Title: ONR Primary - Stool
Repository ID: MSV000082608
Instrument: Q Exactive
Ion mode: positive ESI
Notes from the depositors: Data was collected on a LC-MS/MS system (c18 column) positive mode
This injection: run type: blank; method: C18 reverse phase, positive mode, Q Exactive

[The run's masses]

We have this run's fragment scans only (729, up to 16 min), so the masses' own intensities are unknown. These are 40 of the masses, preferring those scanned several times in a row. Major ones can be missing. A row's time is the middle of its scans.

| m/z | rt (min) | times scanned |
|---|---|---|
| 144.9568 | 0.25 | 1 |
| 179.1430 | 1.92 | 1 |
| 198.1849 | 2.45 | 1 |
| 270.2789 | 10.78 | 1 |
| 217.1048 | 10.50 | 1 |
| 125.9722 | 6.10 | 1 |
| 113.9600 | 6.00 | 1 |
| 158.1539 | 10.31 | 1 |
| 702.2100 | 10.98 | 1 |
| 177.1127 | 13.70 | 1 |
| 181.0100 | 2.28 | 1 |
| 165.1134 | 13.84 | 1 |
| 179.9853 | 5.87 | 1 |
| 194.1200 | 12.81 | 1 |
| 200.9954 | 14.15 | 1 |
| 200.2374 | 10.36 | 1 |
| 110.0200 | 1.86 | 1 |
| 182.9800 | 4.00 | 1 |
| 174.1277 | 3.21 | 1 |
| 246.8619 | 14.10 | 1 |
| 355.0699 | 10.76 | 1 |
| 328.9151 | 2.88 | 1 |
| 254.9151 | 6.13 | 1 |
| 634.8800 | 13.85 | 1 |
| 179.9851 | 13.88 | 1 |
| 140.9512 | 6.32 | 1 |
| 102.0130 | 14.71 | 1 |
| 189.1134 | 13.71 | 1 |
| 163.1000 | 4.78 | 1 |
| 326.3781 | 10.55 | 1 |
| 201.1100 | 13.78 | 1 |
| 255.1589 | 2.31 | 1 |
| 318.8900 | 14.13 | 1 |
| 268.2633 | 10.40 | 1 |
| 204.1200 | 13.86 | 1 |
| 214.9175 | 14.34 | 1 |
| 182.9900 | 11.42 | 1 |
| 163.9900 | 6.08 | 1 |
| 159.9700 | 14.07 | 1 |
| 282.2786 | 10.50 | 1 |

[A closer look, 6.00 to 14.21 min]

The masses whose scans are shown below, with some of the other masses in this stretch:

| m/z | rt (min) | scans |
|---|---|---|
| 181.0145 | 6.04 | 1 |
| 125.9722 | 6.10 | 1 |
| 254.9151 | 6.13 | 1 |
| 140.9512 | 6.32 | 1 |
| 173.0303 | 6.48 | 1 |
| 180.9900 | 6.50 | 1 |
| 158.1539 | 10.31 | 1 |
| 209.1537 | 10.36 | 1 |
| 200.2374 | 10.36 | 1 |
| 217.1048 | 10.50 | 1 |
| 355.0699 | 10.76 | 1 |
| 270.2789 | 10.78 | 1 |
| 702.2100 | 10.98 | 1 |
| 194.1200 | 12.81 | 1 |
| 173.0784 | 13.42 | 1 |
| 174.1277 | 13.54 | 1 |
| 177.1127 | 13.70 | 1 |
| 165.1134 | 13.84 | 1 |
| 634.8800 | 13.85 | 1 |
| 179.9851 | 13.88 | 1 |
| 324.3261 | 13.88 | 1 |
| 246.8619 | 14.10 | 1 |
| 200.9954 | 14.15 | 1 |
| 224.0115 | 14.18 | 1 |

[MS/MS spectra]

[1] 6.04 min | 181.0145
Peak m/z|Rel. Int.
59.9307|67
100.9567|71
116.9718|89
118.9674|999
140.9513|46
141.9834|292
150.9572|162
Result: Likely inorganic or metal-containing ion.

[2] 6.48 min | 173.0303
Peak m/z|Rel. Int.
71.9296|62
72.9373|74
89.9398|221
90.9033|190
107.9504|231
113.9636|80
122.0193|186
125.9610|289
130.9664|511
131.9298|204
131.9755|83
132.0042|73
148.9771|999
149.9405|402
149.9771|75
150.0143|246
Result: Likely inorganic or metal-containing ion.

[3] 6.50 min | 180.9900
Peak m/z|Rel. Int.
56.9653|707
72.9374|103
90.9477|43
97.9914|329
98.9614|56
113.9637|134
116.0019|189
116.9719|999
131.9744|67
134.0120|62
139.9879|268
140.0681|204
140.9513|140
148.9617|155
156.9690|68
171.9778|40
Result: Likely inorganic or metal-containing ion.

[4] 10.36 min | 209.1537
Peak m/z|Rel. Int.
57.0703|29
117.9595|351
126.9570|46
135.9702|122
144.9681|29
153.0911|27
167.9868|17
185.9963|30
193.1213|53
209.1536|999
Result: Tentative composition C13H21O2+. This ion alone may not settle the call.

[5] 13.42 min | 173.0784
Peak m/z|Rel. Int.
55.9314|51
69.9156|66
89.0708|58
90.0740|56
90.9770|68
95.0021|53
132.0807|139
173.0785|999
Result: Tentative composition C6H14NaO4+. This spectrum alone may not be enough to confirm it.

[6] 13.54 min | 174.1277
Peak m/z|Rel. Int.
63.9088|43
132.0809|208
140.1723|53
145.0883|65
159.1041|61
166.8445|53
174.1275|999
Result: Tentatively 2,2,4-Trimethyl-1,2-dihydroquinoline, CC1=CC(C)(C)Nc2ccccc21 (C12H15N, [M+H]+).
Fragment ions:
  132.0809: C9H10N+ (C3H6 lost)
  145.0883: C10H11N+•
  159.1041: C11H13N+•
  174.1275: precursor
Ranked candidates for C12H15N [M+H]+:
  2,2,4-Trimethyl-1,2-dihydroquinoline, CC1=CC(C)(C)Nc2ccccc21 61%
  not listed 39%

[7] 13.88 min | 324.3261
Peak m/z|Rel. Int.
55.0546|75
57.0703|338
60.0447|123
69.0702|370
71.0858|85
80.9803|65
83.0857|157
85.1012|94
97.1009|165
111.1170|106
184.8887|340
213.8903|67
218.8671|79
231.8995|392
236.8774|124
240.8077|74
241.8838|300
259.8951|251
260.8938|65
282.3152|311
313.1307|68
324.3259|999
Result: Ion formula C21H42NO+; adduct and structure open. This scan alone may not settle the call.

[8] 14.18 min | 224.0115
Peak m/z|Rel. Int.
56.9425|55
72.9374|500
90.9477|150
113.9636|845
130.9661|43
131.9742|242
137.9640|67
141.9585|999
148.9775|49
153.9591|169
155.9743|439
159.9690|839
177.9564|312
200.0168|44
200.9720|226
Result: Likely inorganic or metal-containing ion.

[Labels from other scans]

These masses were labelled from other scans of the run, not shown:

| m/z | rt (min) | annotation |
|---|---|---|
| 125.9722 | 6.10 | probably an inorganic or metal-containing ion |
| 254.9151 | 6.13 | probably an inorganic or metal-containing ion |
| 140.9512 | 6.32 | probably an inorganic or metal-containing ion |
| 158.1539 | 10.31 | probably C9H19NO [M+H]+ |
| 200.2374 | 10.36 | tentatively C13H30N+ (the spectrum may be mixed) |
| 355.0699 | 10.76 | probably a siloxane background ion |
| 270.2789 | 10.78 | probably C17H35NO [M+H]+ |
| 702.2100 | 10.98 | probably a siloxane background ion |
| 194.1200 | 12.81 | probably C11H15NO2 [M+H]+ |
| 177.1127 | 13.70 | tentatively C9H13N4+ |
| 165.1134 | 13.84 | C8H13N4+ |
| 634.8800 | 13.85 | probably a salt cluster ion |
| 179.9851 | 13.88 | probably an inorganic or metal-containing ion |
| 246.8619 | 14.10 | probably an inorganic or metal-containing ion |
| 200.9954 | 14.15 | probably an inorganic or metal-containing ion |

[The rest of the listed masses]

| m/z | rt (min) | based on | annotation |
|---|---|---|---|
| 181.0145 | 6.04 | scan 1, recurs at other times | probably an inorganic or metal-containing ion (perhaps background, or a peak's tail) |
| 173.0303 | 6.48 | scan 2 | probably an inorganic or metal-containing ion |
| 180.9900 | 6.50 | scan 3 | probably an inorganic or metal-containing ion |
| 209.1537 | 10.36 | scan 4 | tentatively C13H21O2+ |
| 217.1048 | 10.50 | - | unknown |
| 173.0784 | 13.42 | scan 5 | tentatively C6H14NaO4+ |
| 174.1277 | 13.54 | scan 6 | tentatively 2,2,4-Trimethyl-1,2-dihydroquinoline, C12H15N [M+H]+, usually a lab contaminant |
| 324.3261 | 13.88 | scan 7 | probably C21H42NO+ |
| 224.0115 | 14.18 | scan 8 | probably an inorganic or metal-containing ion |